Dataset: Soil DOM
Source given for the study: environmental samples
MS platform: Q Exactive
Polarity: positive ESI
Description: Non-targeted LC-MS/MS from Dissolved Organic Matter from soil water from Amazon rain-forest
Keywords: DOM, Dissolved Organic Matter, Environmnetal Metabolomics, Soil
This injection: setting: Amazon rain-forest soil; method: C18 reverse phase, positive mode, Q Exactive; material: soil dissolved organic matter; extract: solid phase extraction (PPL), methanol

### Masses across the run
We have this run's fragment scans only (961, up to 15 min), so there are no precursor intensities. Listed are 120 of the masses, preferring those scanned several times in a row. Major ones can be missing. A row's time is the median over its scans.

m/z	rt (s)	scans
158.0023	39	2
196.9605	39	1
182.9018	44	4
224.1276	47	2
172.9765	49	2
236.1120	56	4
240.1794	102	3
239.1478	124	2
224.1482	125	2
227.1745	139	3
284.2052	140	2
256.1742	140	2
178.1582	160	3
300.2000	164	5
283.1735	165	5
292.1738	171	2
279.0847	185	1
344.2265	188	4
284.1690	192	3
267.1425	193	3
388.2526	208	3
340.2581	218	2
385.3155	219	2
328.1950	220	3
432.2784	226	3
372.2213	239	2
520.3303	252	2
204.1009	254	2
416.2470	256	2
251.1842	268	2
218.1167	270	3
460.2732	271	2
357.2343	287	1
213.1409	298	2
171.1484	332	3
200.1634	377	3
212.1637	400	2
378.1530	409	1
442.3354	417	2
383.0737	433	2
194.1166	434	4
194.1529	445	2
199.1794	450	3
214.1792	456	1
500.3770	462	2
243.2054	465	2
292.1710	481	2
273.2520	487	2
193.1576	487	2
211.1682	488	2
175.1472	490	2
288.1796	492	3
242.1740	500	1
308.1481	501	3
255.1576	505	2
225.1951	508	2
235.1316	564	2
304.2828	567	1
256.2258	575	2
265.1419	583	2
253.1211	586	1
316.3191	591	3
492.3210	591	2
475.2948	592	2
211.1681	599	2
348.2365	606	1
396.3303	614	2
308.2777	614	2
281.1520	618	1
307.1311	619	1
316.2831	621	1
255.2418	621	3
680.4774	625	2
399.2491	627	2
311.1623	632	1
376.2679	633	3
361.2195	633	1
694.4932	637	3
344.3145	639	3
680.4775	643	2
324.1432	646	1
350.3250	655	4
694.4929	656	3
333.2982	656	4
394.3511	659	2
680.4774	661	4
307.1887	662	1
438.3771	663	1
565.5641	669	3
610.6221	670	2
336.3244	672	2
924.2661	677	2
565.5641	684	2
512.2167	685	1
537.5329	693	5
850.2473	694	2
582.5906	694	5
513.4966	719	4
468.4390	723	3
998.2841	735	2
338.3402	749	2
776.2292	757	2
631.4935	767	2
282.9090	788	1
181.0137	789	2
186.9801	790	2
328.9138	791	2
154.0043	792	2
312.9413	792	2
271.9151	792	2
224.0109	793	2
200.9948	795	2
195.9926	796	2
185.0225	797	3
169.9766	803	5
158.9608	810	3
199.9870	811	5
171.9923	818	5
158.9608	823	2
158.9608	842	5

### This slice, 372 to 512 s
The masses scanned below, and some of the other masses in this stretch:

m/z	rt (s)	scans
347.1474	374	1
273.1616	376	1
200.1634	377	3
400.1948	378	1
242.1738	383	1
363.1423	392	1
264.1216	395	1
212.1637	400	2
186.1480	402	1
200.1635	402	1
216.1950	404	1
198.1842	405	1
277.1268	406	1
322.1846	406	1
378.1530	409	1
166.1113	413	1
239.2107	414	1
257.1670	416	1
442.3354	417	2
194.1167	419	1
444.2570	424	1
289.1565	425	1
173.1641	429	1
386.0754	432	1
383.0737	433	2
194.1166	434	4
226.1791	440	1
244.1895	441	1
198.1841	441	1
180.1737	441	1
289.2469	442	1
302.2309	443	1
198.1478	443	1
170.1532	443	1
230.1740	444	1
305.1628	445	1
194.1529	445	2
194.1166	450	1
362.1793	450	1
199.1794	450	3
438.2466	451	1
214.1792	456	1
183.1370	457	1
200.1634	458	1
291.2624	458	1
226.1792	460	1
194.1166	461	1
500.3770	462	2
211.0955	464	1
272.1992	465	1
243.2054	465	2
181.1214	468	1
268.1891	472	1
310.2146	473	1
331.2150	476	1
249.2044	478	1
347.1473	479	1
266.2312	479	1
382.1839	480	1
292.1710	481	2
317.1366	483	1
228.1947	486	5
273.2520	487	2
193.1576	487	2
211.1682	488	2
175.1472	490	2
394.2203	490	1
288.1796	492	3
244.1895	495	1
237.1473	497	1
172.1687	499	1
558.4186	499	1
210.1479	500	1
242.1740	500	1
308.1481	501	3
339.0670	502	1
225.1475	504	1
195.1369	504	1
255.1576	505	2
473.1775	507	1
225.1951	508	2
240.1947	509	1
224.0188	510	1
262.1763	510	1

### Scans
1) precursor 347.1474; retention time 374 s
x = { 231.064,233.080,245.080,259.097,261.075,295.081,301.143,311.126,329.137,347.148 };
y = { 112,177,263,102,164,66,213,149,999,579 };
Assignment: Composition C19H23O6+; not identified further.
Peak assignments:
- m/z 231.064 C13H11O4+ loss of C6H12O2
- m/z 233.080 C13H13O4+ loss of C6H10O2
- m/z 245.080 C14H13O4+ loss of C5H10O2
- m/z 261.075 C14H13O5+ loss of C5H10O
- m/z 301.143 C18H21O4+ loss of CH2O2
- m/z 311.126 C19H19O4+ loss of 2 H2O
- m/z 329.137 C19H21O5+ loss of H2O
- m/z 347.148 precursor

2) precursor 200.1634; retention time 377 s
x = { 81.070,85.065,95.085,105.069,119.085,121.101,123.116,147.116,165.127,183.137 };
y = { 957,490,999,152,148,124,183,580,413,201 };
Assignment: Composition C11H22NO2+; not identified further.
Peak assignments:
- m/z 81.070 C6H9+ loss of C5H13NO2
- m/z 85.065 C5H9O+ loss of C6H13NO
- m/z 95.085 C7H11+ loss of C4H11NO2
- m/z 105.069 C8H9+
- m/z 119.085 C9H11+
- m/z 121.101 C9H13+
- m/z 123.116 C9H15+ loss of C2H7NO2
- m/z 147.116 C11H15+ loss of 2 H2O + NH3
- m/z 165.127 C11H17O+ loss of H2O + NH3
- m/z 183.137 C11H19O2+ loss of NH3

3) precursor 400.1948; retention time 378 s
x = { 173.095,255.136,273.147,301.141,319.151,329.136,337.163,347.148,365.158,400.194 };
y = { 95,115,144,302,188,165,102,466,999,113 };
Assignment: Ion C19H30NO8+, likely [M+NH4]+ of C19H26O8; structure open.
Peak assignments:
- m/z 173.095 C12H13O+
- m/z 255.136 C17H19O2+
- m/z 273.147 C17H21O3+
- m/z 329.136 C19H21O5+
- m/z 337.163 C18H25O6+ loss of CH5NO2
- m/z 347.148 C19H23O6+ loss of 2 H2O + NH3
- m/z 365.158 C19H25O7+ loss of H2O + NH3
- m/z 400.194 precursor

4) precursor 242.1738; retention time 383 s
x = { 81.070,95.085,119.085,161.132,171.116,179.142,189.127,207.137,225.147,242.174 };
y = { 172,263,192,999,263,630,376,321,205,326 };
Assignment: Composition C13H24NO3+; not identified further.
Peak assignments:
- m/z 81.070 C6H9+ loss of C7H15NO3
- m/z 95.085 C7H11+ loss of C6H13NO3
- m/z 119.085 C9H11+
- m/z 161.132 C12H17+
- m/z 171.116 C13H15+
- m/z 179.142 C12H19O+ loss of CH5NO2
- m/z 189.127 C13H17O+ loss of 2 H2O + NH3
- m/z 207.137 C13H19O2+ loss of H2O + NH3
- m/z 225.147 C13H21O3+ loss of NH3
- m/z 242.174 precursor

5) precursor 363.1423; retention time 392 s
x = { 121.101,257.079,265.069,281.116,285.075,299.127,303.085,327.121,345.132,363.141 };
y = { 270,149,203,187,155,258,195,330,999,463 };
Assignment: Composition C19H23O7+; not identified further.
Peak assignments:
- m/z 121.101 C9H13+
- m/z 257.079 C15H13O4+ loss of C4H10O3
- m/z 265.069 C13H13O6+ loss of C6H10O
- m/z 281.116 C18H17O3+
- m/z 285.075 C16H13O5+
- m/z 299.127 C18H19O4+ loss of CH2O2 + H2O
- m/z 303.085 C16H15O6+ loss of C3H8O
- m/z 327.121 C19H19O5+ loss of 2 H2O
- m/z 345.132 C19H21O6+ loss of H2O
- m/z 363.141 precursor

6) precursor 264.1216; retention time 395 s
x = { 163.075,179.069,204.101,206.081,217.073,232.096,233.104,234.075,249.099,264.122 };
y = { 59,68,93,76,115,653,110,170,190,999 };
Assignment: Composition C14H18NO4+; not identified further.
Peak assignments:
- m/z 163.075 C10H11O2+ loss of C4H7NO2
- m/z 179.069 C10H11O3+ loss of C4H7NO
- m/z 204.101 C12H14NO2+ loss of C2H4O2
- m/z 206.081 C11H12NO3+ loss of C3H6O
- m/z 217.073 C12H11NO3+•
- m/z 232.096 C13H14NO3+ loss of CH4O
- m/z 233.104 C13H15NO3+•
- m/z 234.075 C12H12NO4+ loss of C2H6
- m/z 249.099 C13H15NO4+•
- m/z 264.122 precursor

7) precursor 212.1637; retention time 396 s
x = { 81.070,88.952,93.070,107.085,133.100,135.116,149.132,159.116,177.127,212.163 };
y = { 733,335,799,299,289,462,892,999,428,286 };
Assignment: Composition C12H22NO2+; not identified further.
Peak assignments:
- m/z 81.070 C6H9+ loss of C6H13NO2
- m/z 93.070 C7H9+ loss of C5H13NO2
- m/z 107.085 C8H11+ loss of C4H11NO2
- m/z 133.100 C10H13+
- m/z 135.116 C10H15+ loss of C2H7NO2
- m/z 149.132 C11H17+ loss of CH5NO2
- m/z 159.116 C12H15+ loss of 2 H2O + NH3
- m/z 177.127 C12H17O+ loss of H2O + NH3
- m/z 212.163 precursor

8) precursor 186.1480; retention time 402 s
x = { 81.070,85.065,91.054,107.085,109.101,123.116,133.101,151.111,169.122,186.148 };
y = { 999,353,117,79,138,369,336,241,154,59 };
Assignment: Composition C10H20NO2+; not identified further.
Peak assignments:
- m/z 81.070 C6H9+ loss of C4H11NO2
- m/z 85.065 C5H9O+ loss of C5H11NO
- m/z 91.054 C7H7+
- m/z 107.085 C8H11+
- m/z 109.101 C8H13+ loss of C2H7NO2
- m/z 123.116 C9H15+ loss of CH5NO2
- m/z 133.101 C10H13+ loss of 2 H2O + NH3
- m/z 151.111 C10H15O+ loss of H2O + NH3
- m/z 169.122 C10H17O2+ loss of NH3
- m/z 186.148 precursor

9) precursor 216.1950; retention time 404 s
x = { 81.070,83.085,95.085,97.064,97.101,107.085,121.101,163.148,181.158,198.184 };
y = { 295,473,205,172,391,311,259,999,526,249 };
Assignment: Composition C12H26NO2+; not identified further.
Peak assignments:
- m/z 81.070 C6H9+
- m/z 83.085 C6H11+ loss of C6H15NO2
- m/z 95.085 C7H11+
- m/z 97.064 C6H9O+
- m/z 97.101 C7H13+ loss of C5H13NO2
- m/z 107.085 C8H11+
- m/z 121.101 C9H13+
- m/z 163.148 C12H19+ loss of 2 H2O + NH3
- m/z 181.158 C12H21O+ loss of H2O + NH3
- m/z 198.184 C12H24NO+ loss of H2O

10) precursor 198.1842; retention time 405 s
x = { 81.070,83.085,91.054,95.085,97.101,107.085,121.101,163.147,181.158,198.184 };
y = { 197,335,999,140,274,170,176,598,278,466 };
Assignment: Composition C12H24NO+; not identified further.
Peak assignments:
- m/z 81.070 C6H9+ loss of C6H15NO
- m/z 83.085 C6H11+ loss of C6H13NO
- m/z 91.054 C7H7+
- m/z 95.085 C7H11+ loss of C5H13NO
- m/z 97.101 C7H13+ loss of C5H11NO
- m/z 107.085 C8H11+
- m/z 121.101 C9H13+
- m/z 163.147 C12H19+ loss of H2O + NH3
- m/z 181.158 C12H21O+ loss of NH3
- m/z 198.184 precursor

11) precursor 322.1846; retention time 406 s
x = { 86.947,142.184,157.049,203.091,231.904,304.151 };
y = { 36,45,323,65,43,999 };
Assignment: Best ion formula, uncertain: C14H28NO7+.
Peak assignments:
- m/z 157.049 C7H9O4+
- m/z 203.091 C9H15O5+ loss of C5H13NO2

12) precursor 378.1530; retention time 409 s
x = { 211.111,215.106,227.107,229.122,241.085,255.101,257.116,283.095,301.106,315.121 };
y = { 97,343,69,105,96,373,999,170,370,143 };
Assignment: Ion C19H24NO7+, likely [M+NH4]+ of C19H20O7; structure open.
Peak assignments:
- m/z 211.111 C15H15O+ loss of C4H9NO6
- m/z 215.106 C14H15O2+ loss of C5H9NO5
- m/z 227.107 C15H15O2+ loss of C4H9NO5
- m/z 229.122 C15H17O2+ loss of C4H7NO5
- m/z 241.085 C15H13O3+ loss of C4H11NO4
- m/z 255.101 C16H15O3+ loss of C3H9NO4
- m/z 257.116 C16H17O3+ loss of C3H7NO4
- m/z 283.095 C17H15O4+
- m/z 301.106 C17H17O5+ loss of C2H7NO2
- m/z 315.121 C18H19O5+ loss of CH5NO2
Structure candidates, most likely first:
- 0.38 CCc1c(C)cc2c(c1O)C(=O)C1=C(C2=O)C(C)(C)OC1(O)C(=O)OC as [M+NH4]+
- 0.06 CCOC(=O)CC1CC(C(C)=O)(C(=O)O)C(c2ccc(C)cc2)C1[N+](=O)[O-] as [M+H]+
- 0.04 CCOC(=O)CC1CC(C(C)=O)(C(=O)O)C(c2cccc(C)c2)C1[N+](=O)[O-] as [M+H]+
- 0.52 other

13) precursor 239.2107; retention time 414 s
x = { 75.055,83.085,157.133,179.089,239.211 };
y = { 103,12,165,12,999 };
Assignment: Ion C14H27N2O+, likely [M+H]+ of C14H26N2O; structure open.
Peak assignments:
- m/z 75.055 C2H7N2O+ loss of C12H20
- m/z 83.085 C6H11+ loss of C8H16N2O
- m/z 157.133 C8H17N2O+ loss of C6H10
- m/z 239.211 precursor

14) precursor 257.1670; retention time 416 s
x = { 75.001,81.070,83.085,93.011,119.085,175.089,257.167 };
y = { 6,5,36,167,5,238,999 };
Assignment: Ion C13H25N2OS+, likely [M+H]+ of C13H24N2OS; structure open.
Peak assignments:
- m/z 83.085 C6H11+ loss of C7H14N2OS
- m/z 175.089 C7H15N2OS+ loss of C6H10
- m/z 257.167 precursor

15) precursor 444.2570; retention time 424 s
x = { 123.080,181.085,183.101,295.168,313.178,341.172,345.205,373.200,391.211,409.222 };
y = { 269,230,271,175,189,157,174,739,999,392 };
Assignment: Ion C22H38NO8+, likely [M+NH4]+ of C22H34O8; structure open. Likely class: Prenol lipids.
Peak assignments:
- m/z 123.080 C8H11O+
- m/z 181.085 C10H13O3+
- m/z 183.101 C10H15O3+
- m/z 295.168 C20H23O2+
- m/z 313.178 C20H25O3+
- m/z 345.205 C21H29O4+
- m/z 373.200 C22H29O5+
- m/z 391.211 C22H31O6+ loss of 2 H2O + NH3

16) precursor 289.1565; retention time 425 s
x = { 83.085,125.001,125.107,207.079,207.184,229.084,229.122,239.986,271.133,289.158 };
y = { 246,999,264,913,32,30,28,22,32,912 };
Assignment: Best ion formula, uncertain: C13H25N2O3S+.
Peak assignments:
- m/z 83.085 C6H11+
- m/z 125.107 C7H13N2+ loss of C6H12O3S
- m/z 207.079 C7H15N2O3S+ loss of C6H10
- m/z 289.158 precursor
Structure candidates for C13H24N2O3S [M+H]+, most likely first:
- 0.46 (cyclohexylamino)-cyclohexyliminomethanesulfonic acid, O=S(=O)(O)C(=NC1CCCCC1)NC1CCCCC1
- 0.54 other

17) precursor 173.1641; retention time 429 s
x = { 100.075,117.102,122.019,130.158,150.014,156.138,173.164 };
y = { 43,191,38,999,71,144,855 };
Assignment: Ion C9H21N2O+, likely [M+H]+ of C9H20N2O; structure open. Likely class: Organic carbonic acids and derivatives.
Peak assignments:
- m/z 100.075 C5H10NO+ loss of C4H11N
- m/z 117.102 C5H13N2O+ loss of C4H8
- m/z 130.158 C8H20N+ loss of HNCO
- m/z 156.138 C9H18NO+ loss of NH3
- m/z 173.164 precursor
Structure candidates for C9H20N2O [M+H]+, most likely first:
- 0.46 1,1-dibutylurea, CCCCN(CCCC)C(N)=O
- 0.54 other

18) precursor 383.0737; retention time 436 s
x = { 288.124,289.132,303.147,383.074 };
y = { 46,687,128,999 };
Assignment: Best ion formula, uncertain: C20H20BrN2O+. This scan alone may not settle the call.
Peak assignments:
- m/z 289.132 C19H17N2O+ loss of CH3Br
- m/z 303.147 C20H19N2O+ loss of HBr
- m/z 383.074 precursor

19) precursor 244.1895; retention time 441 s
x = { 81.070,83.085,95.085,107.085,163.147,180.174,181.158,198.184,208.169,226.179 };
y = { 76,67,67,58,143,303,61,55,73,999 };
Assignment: Ion C13H26NO3+, likely [M+H]+ of C13H25NO3; structure open. Likely class: Fatty Acyls.
Peak assignments:
- m/z 81.070 C6H9+ loss of C7H17NO3
- m/z 83.085 C6H11+ loss of C7H15NO3
- m/z 95.085 C7H11+ loss of C6H15NO3
- m/z 107.085 C8H11+
- m/z 163.147 C12H19+
- m/z 180.174 C12H22N+ loss of CH2O2 + H2O
- m/z 181.158 C12H21O+ loss of CH5NO2
- m/z 198.184 C12H24NO+ loss of CH2O2
- m/z 208.169 C13H22NO+ loss of 2 H2O
- m/z 226.179 C13H24NO2+ loss of H2O
Structure candidates for C13H25NO3 [M+H]+, most likely first:
- 0.21 13-amino-13-oxotridecanoic acid, NC(=O)CCCCCCCCCCCC(=O)O (in silico)
- 0.79 other

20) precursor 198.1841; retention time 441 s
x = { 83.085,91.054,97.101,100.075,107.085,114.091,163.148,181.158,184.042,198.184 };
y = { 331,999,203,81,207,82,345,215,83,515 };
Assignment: Composition C12H24NO+; not identified further. Likely class: Fatty Acyls.
Peak assignments:
- m/z 83.085 C6H11+ loss of C6H13NO
- m/z 91.054 C7H7+
- m/z 97.101 C7H13+ loss of C5H11NO
- m/z 100.075 C5H10NO+ loss of C7H14
- m/z 107.085 C8H11+
- m/z 114.091 C6H12NO+ loss of C6H12
- m/z 163.148 C12H19+ loss of H2O + NH3
- m/z 181.158 C12H21O+ loss of NH3
- m/z 198.184 precursor

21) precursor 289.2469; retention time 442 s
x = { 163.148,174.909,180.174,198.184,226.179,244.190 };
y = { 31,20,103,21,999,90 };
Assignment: Best ion formula, uncertain: C15H33N2O3+.
Peak assignments:
- m/z 180.174 C12H22N+
- m/z 226.179 C13H24NO2+
- m/z 244.190 C13H26NO3+ loss of C2H7N

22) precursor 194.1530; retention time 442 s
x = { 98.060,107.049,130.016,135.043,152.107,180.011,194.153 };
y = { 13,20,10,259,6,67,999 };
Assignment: Best ion formula, uncertain: C12H20NO+.

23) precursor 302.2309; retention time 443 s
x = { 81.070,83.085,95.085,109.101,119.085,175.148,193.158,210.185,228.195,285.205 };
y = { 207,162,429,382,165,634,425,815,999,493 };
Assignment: Composition C16H32NO4+; not identified further.
Peak assignments:
- m/z 81.070 C6H9+
- m/z 83.085 C6H11+
- m/z 95.085 C7H11+
- m/z 109.101 C8H13+ loss of C8H19NO4
- m/z 119.085 C9H11+
- m/z 175.148 C13H19+
- m/z 193.158 C13H21O+
- m/z 210.185 C13H24NO+ loss of C3H8O3
- m/z 228.195 C13H26NO2+ loss of C3H6O2
- m/z 285.205 C16H29O4+ loss of NH3

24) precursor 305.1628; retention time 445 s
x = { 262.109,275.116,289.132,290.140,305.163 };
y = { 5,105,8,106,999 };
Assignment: Ion C20H21N2O+, likely [M+H]+ of C20H20N2O; structure open.
Peak assignments:
- m/z 275.116 C18H15N2O+ loss of C2H6
- m/z 289.132 C19H17N2O+ loss of CH4
- m/z 290.140 C19H18N2O+•
- m/z 305.163 precursor
Structure candidates for C20H20N2O [M+H]+, most likely first:
- 0.12 Cc1coc2c3ccc4c(c3c3[nH]cnc3c12)CCCC4(C)C
- 0.88 other

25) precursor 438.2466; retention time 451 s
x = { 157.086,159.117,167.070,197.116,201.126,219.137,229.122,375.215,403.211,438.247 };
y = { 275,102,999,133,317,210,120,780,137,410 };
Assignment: Best ion formula, uncertain: C23H36NO7+.
Peak assignments:
- m/z 157.086 C8H13O3+
- m/z 159.117 C12H15+
- m/z 167.070 C9H11O3+
- m/z 197.116 C11H17O3+
- m/z 201.126 C14H17O+
- m/z 219.137 C14H19O2+
- m/z 229.122 C15H17O2+
- m/z 375.215 C22H31O5+ loss of CH5NO2
- m/z 403.211 C23H31O6+ loss of H2O + NH3
- m/z 438.247 precursor

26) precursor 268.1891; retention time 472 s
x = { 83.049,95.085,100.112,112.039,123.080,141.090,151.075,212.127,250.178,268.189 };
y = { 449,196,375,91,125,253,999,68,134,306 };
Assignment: Composition C15H26NO3+; not identified further.
Peak assignments:
- m/z 83.049 C5H7O+ loss of C10H19NO2
- m/z 95.085 C7H11+ loss of C8H15NO3
- m/z 100.112 C6H14N+ loss of C9H12O3
- m/z 112.039 C5H6NO2+ loss of C10H20O
- m/z 123.080 C8H11O+ loss of C7H15NO2
- m/z 141.090 C8H13O2+ loss of C7H13NO
- m/z 151.075 C9H11O2+ loss of C6H15NO
- m/z 212.127 C11H18NO3+ loss of C4H8
- m/z 250.178 C15H24NO2+ loss of H2O
- m/z 268.189 precursor

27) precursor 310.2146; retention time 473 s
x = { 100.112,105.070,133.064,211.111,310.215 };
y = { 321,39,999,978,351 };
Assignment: Ion C21H28NO+, likely [M+H]+ of C21H27NO; structure open.
Peak assignments:
- m/z 100.112 C6H14N+
- m/z 133.064 C9H9O+ loss of C12H19N
- m/z 211.111 C15H15O+ loss of C6H13N
- m/z 310.215 precursor

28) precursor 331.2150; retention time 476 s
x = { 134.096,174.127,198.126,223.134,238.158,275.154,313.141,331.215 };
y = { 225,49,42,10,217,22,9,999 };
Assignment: Composition C23H27N2+; not identified further.
Peak assignments:
- m/z 134.096 C9H12N+ loss of C14H15N
- m/z 174.127 C12H16N+ loss of C11H11N
- m/z 198.126 C14H16N+ loss of C9H11N
- m/z 238.158 C17H20N+ loss of C6H7N
- m/z 331.215 precursor

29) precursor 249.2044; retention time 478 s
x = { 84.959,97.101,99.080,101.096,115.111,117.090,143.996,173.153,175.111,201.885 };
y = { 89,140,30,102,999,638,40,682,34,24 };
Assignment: Ion C13H29O4+, likely [M+H]+ of C13H28O4; structure open. Likely class: Organooxygen compounds.
Peak assignments:
- m/z 97.101 C7H13+
- m/z 101.096 C6H13O+ loss of C7H16O3
- m/z 115.111 C7H15O+ loss of C6H14O3
- m/z 117.090 C6H13O2+ loss of C7H16O2
- m/z 173.153 C10H21O2+ loss of C3H8O2

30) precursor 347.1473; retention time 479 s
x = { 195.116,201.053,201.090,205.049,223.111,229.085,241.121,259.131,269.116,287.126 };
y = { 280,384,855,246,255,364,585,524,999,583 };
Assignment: Composition C19H23O6+; not identified further.
Peak assignments:
- m/z 195.116 C15H15+ loss of C4H8O6
- m/z 201.053 C12H9O3+ loss of C7H14O3
- m/z 201.090 C13H13O2+ loss of C6H10O4
- m/z 205.049 C11H9O4+ loss of C8H14O2
- m/z 223.111 C16H15O+ loss of C3H8O5
- m/z 229.085 C14H13O3+ loss of C5H10O3
- m/z 241.121 C16H17O2+ loss of C3H6O4
- m/z 259.131 C16H19O3+ loss of C3H4O3
- m/z 269.116 C17H17O3+ loss of C2H6O3
- m/z 287.126 C17H19O4+ loss of C2H4O2

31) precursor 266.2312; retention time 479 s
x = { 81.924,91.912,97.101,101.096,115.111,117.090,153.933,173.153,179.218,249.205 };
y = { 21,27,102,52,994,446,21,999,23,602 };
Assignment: Comes out with scan 29, and the two masses fit one molecule, C13H28O4, as [M+H]+ there and [M+NH4]+ here. Likely Tri(propylene glycol) butyl ether, CCCCOCC(C)OCC(C)OCC(C)O (C13H28O4, [M+NH4]+).
Peak assignments:
- m/z 97.101 C7H13+
- m/z 101.096 C6H13O+
- m/z 115.111 C7H15O+ (piece *C(C)COCCCC)
- m/z 117.090 C6H13O2+ (piece *CC(C)OCC(C)O)
- m/z 173.153 C10H21O2+ (piece *C(C)COC(C)COCCCC)
- m/z 249.205 C13H29O4+ loss of NH3
Structure candidates for C13H28O4 [M+NH4]+, most likely first:
- 0.71 Tri(propylene glycol) butyl ether, CCCCOCC(C)OCC(C)OCC(C)O
- 0.08 3-[3-(3-butoxypropoxy)propoxy]propan-1-ol, CCCCOCCCOCCCOCCCO
- 0.21 other

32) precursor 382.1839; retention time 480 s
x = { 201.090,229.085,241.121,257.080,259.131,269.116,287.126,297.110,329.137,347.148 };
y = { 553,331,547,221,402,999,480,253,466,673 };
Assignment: Ion C19H28NO7+, likely [M+NH4]+ of C19H24O7; structure open.
Peak assignments:
- m/z 201.090 C13H13O2+ loss of C6H15NO5
- m/z 241.121 C16H17O2+
- m/z 259.131 C16H19O3+ loss of C3H9NO4
- m/z 269.116 C17H17O3+
- m/z 287.126 C17H19O4+
- m/z 297.110 C18H17O4+
- m/z 329.137 C19H21O5+ loss of 2 H2O + NH3
- m/z 347.148 C19H23O6+ loss of H2O + NH3

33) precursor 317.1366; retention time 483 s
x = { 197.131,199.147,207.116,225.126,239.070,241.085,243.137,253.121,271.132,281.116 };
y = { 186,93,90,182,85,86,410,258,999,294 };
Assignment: Composition C18H21O5+; not identified further.
Peak assignments:
- m/z 197.131 C15H17+ loss of C3H4O5
- m/z 199.147 C15H19+ loss of C3H2O5
- m/z 207.116 C16H15+ loss of C2H6O5
- m/z 225.126 C16H17O+ loss of C2H4O4
- m/z 239.070 C15H11O3+
- m/z 241.085 C15H13O3+ loss of C3H8O2
- m/z 243.137 C16H19O2+ loss of C2H2O3
- m/z 253.121 C17H17O2+ loss of CH2O2 + H2O
- m/z 271.132 C17H19O3+ loss of CH2O2
- m/z 281.116 C18H17O3+ loss of 2 H2O

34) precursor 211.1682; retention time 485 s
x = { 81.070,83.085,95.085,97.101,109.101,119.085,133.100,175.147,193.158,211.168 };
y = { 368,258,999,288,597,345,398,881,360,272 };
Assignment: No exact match. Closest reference: 3-hydroxylauric acid, CCCCCCCCCC(O)CC(=O)O ([M+H-H2O]+ 199.1693), shifted by +12.0000 (+C). Ion formula C13H23O2+. The formula is firmer than the structure.
Peak assignments:
- m/z 81.070 C6H9+ loss of C7H14O2
- m/z 83.085 C6H11+ loss of C7H12O2
- m/z 95.085 C7H11+ loss of C6H12O2
- m/z 97.101 C7H13+ loss of C6H10O2
- m/z 109.101 C8H13+ loss of C5H10O2
- m/z 133.100 C10H13+
- m/z 175.147 C13H19+ loss of 2 H2O
- m/z 193.158 C13H21O+ loss of H2O
- m/z 211.168 precursor

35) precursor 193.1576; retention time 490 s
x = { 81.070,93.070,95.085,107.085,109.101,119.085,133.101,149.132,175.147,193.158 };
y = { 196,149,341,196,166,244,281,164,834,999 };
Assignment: Composition C13H21O+; not identified further. May be an in-source fragment.
Peak assignments:
- m/z 81.070 C6H9+ loss of C7H12O
- m/z 93.070 C7H9+ loss of C6H12O
- m/z 95.085 C7H11+ loss of C6H10O
- m/z 107.085 C8H11+ loss of C5H10O
- m/z 109.101 C8H13+ loss of C5H8O
- m/z 119.085 C9H11+ loss of C4H10O
- m/z 133.101 C10H13+ loss of C3H8O
- m/z 149.132 C11H17+ loss of C2H4O
- m/z 175.147 C13H19+ loss of H2O
- m/z 193.158 precursor

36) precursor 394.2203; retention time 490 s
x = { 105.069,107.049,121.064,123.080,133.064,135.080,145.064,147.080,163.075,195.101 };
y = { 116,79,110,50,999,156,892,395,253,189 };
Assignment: Composition C21H32NO6+; not identified further.
Peak assignments:
- m/z 105.069 C8H9+
- m/z 107.049 C7H7O+
- m/z 121.064 C8H9O+
- m/z 123.080 C8H11O+
- m/z 133.064 C9H9O+
- m/z 135.080 C9H11O+
- m/z 145.064 C10H9O+
- m/z 147.080 C10H11O+
- m/z 163.075 C10H11O2+
- m/z 195.101 C11H15O3+ loss of C10H17NO3

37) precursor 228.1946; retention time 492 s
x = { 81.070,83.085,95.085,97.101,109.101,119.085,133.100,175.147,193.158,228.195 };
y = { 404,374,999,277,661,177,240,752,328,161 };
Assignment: Composition C13H26NO2+; not identified further. Likely class: Fatty Acyls.
Peak assignments:
- m/z 81.070 C6H9+ loss of C7H17NO2
- m/z 83.085 C6H11+ loss of C7H15NO2
- m/z 95.085 C7H11+ loss of C6H15NO2
- m/z 97.101 C7H13+ loss of C6H13NO2
- m/z 109.101 C8H13+ loss of C5H13NO2
- m/z 119.085 C9H11+
- m/z 133.100 C10H13+
- m/z 175.147 C13H19+ loss of 2 H2O + NH3
- m/z 193.158 C13H21O+ loss of H2O + NH3
- m/z 228.195 precursor

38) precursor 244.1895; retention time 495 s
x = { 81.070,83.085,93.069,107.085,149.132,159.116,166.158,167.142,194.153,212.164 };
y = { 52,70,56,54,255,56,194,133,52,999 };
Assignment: Ion C13H26NO3+, likely [M+H]+ of C13H25NO3; structure open.
Peak assignments:
- m/z 81.070 C6H9+ loss of C7H17NO3
- m/z 83.085 C6H11+ loss of C7H15NO3
- m/z 93.069 C7H9+
- m/z 107.085 C8H11+
- m/z 149.132 C11H17+
- m/z 159.116 C12H15+
- m/z 166.158 C11H20N+ loss of C2H6O3
- m/z 167.142 C11H19O+ loss of C2H7NO2
- m/z 194.153 C12H20NO+
- m/z 212.164 C12H22NO2+ loss of CH4O

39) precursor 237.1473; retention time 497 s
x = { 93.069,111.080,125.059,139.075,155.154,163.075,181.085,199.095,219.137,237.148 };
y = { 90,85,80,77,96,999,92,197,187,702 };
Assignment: Composition C14H21O3+; not identified further.
Peak assignments:
- m/z 93.069 C7H9+ loss of C7H12O3
- m/z 111.080 C7H11O+ loss of C7H10O2
- m/z 125.059 C7H9O2+ loss of C7H12O
- m/z 139.075 C8H11O2+ loss of C6H10O
- m/z 163.075 C10H11O2+ loss of C4H10O
- m/z 181.085 C10H13O3+ loss of C4H8
- m/z 219.137 C14H19O2+ loss of H2O
- m/z 237.148 precursor

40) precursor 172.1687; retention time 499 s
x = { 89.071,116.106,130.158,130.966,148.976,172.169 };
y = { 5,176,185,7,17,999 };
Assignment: Ion C10H22NO+, likely [M+H]+ of C10H21NO; structure open. Likely class: Carboxylic acids and derivatives.
Peak assignments:
- m/z 116.106 C6H14NO+ loss of C4H8
- m/z 130.158 C8H20N+ loss of C2H2O
- m/z 172.169 precursor
Structure candidates for C10H21NO [M+H]+, most likely first:
- 0.17 N,N-Dibutylacetamide, CCCCN(CCCC)C(C)=O
- 0.83 other

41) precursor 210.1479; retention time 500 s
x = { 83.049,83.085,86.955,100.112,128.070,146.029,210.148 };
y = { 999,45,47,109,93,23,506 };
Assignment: Composition C12H20NO2+; not identified further.
Peak assignments:
- m/z 83.049 C5H7O+ loss of C7H13NO
- m/z 83.085 C6H11+ loss of C6H9NO2
- m/z 100.112 C6H14N+ loss of C6H6O2
- m/z 128.070 C6H10NO2+ loss of C6H10
- m/z 210.148 precursor

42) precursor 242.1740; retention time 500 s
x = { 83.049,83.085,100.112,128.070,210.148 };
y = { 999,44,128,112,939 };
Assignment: Composition C13H24NO3+; not identified further.
Peak assignments:
- m/z 83.049 C5H7O+ loss of C8H17NO2
- m/z 83.085 C6H11+ loss of C7H13NO3
- m/z 100.112 C6H14N+ loss of C7H10O3
- m/z 128.070 C6H10NO2+ loss of C7H14O
- m/z 210.148 C12H20NO2+ loss of CH4O

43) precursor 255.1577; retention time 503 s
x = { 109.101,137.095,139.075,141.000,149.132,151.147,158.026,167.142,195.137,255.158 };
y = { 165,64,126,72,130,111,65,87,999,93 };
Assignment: Composition C14H23O4+; not identified further.
Peak assignments:
- m/z 109.101 C8H13+ loss of C6H10O4
- m/z 137.095 C9H13O+ loss of C5H10O3
- m/z 139.075 C8H11O2+ loss of C6H12O2
- m/z 149.132 C11H17+ loss of C3H6O4
- m/z 151.147 C11H19+ loss of C3H4O4
- m/z 167.142 C11H19O+ loss of C3H4O3
- m/z 195.137 C12H19O2+ loss of C2H4O2
- m/z 255.158 precursor

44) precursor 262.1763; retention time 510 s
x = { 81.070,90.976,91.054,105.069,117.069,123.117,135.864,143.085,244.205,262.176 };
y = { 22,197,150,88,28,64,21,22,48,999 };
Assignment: Composition C14H25NNaO2+; not identified further. Another ion of the same compound would help confirm this.
Peak assignments:
- m/z 81.070 C6H9+ loss of C8H16NNaO2
- m/z 91.054 C7H7+
- m/z 105.069 C8H9+
- m/z 117.069 C9H9+
- m/z 123.117 C9H15+ loss of C5H10NNaO2
- m/z 143.085 C11H11+
- m/z 262.176 precursor

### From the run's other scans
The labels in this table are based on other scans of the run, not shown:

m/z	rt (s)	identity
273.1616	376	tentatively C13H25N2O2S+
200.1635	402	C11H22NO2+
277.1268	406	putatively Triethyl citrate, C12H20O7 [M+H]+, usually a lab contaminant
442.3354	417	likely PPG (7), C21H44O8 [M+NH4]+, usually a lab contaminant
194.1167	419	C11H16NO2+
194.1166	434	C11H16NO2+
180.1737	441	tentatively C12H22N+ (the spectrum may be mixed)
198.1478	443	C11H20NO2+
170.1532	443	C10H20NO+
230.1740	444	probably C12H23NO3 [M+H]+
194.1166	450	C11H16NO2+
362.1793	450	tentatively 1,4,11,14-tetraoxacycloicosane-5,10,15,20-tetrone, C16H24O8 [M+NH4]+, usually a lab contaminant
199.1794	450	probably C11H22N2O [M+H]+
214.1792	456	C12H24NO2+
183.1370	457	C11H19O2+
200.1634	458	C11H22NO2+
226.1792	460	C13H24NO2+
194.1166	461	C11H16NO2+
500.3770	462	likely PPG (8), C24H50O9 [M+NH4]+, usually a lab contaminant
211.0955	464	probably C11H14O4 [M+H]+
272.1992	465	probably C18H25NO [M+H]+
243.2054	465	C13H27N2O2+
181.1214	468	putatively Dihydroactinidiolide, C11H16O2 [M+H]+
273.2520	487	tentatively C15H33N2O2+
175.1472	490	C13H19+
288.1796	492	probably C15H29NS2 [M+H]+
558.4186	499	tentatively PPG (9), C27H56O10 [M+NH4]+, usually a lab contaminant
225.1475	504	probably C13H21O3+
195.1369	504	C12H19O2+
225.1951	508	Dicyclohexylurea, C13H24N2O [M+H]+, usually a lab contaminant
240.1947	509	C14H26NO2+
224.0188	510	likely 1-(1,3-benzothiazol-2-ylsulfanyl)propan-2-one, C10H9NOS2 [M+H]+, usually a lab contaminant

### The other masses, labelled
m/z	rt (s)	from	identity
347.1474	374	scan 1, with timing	probably [M+H-2H2O]+ of the molecule that gives 400.1948 (C19H26O8)
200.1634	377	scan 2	C11H22NO2+
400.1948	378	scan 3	probably C19H26O8 [M+NH4]+
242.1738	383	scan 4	C13H24NO3+
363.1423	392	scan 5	C19H23O7+
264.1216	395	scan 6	C14H18NO4+
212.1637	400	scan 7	C12H22NO2+
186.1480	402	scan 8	C10H20NO2+
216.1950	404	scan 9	C12H26NO2+
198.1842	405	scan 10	C12H24NO+
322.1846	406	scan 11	tentatively C14H28NO7+
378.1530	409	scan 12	probably C19H20O7 [M+NH4]+
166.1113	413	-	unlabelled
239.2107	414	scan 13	probably C14H26N2O [M+H]+
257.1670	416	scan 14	probably C13H24N2OS [M+H]+
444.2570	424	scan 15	probably C22H34O8 [M+NH4]+
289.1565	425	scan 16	tentatively C13H25N2O3S+
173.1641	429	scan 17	probably C9H20N2O [M+H]+
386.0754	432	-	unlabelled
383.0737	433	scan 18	tentatively C20H20BrN2O+
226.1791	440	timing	probably [M+H-H2O]+ of the molecule that gives 244.1895 (C13H25NO3)
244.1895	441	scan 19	probably C13H25NO3 [M+H]+
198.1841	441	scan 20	C12H24NO+
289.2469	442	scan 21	tentatively C15H33N2O3+
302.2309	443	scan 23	C16H32NO4+
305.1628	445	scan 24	probably C20H20N2O [M+H]+
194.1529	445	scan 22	tentatively C12H20NO+
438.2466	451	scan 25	tentatively C23H36NO7+
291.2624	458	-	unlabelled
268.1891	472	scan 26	C15H26NO3+
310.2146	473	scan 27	probably C21H27NO [M+H]+
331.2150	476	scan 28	C23H27N2+
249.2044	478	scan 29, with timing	probably [M+H]+ of the molecule that gives 266.2312 (likely Tri(propylene glycol) butyl ether), usually a lab contaminant
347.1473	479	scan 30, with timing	probably [M+H-H2O]+ of the molecule that gives 382.1839 (C19H24O7)
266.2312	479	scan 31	likely Tri(propylene glycol) butyl ether, C13H28O4 [M+NH4]+, usually a lab contaminant
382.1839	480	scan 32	probably C19H24O7 [M+NH4]+
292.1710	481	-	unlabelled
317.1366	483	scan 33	C18H21O5+
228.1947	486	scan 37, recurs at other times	C13H26NO2+ (perhaps background, or a peak's tail)
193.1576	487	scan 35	C13H21O+
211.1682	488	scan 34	C13H23O2+
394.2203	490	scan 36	C21H32NO6+
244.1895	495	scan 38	probably C13H25NO3 [M+H]+
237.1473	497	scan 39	C14H21O3+
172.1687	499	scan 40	probably C10H21NO [M+H]+
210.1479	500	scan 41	C12H20NO2+
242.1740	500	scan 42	C13H24NO3+
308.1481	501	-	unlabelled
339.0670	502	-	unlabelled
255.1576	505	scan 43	C14H23O4+
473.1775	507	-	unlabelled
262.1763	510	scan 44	probably C14H25NNaO2+

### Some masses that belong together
- At 378 s, 2 masses probably come from one molecule, C19H26O8: 400.1948 [M+NH4]+ and 347.1474 [M+H-2H2O]+.
- At 441 s, 2 masses probably come from one molecule, C13H25NO3: 244.1895 [M+H]+ and 226.1791 [M+H-H2O]+.
- At 479 s, 2 masses probably come from one molecule, likely Tri(propylene glycol) butyl ether (C13H28O4), usually a lab contaminant: 266.2312 [M+NH4]+ and 249.2044 [M+H]+.
- At 480 s, 2 masses probably come from one molecule, C19H24O7: 382.1839 [M+NH4]+ and 347.1473 [M+H-H2O]+.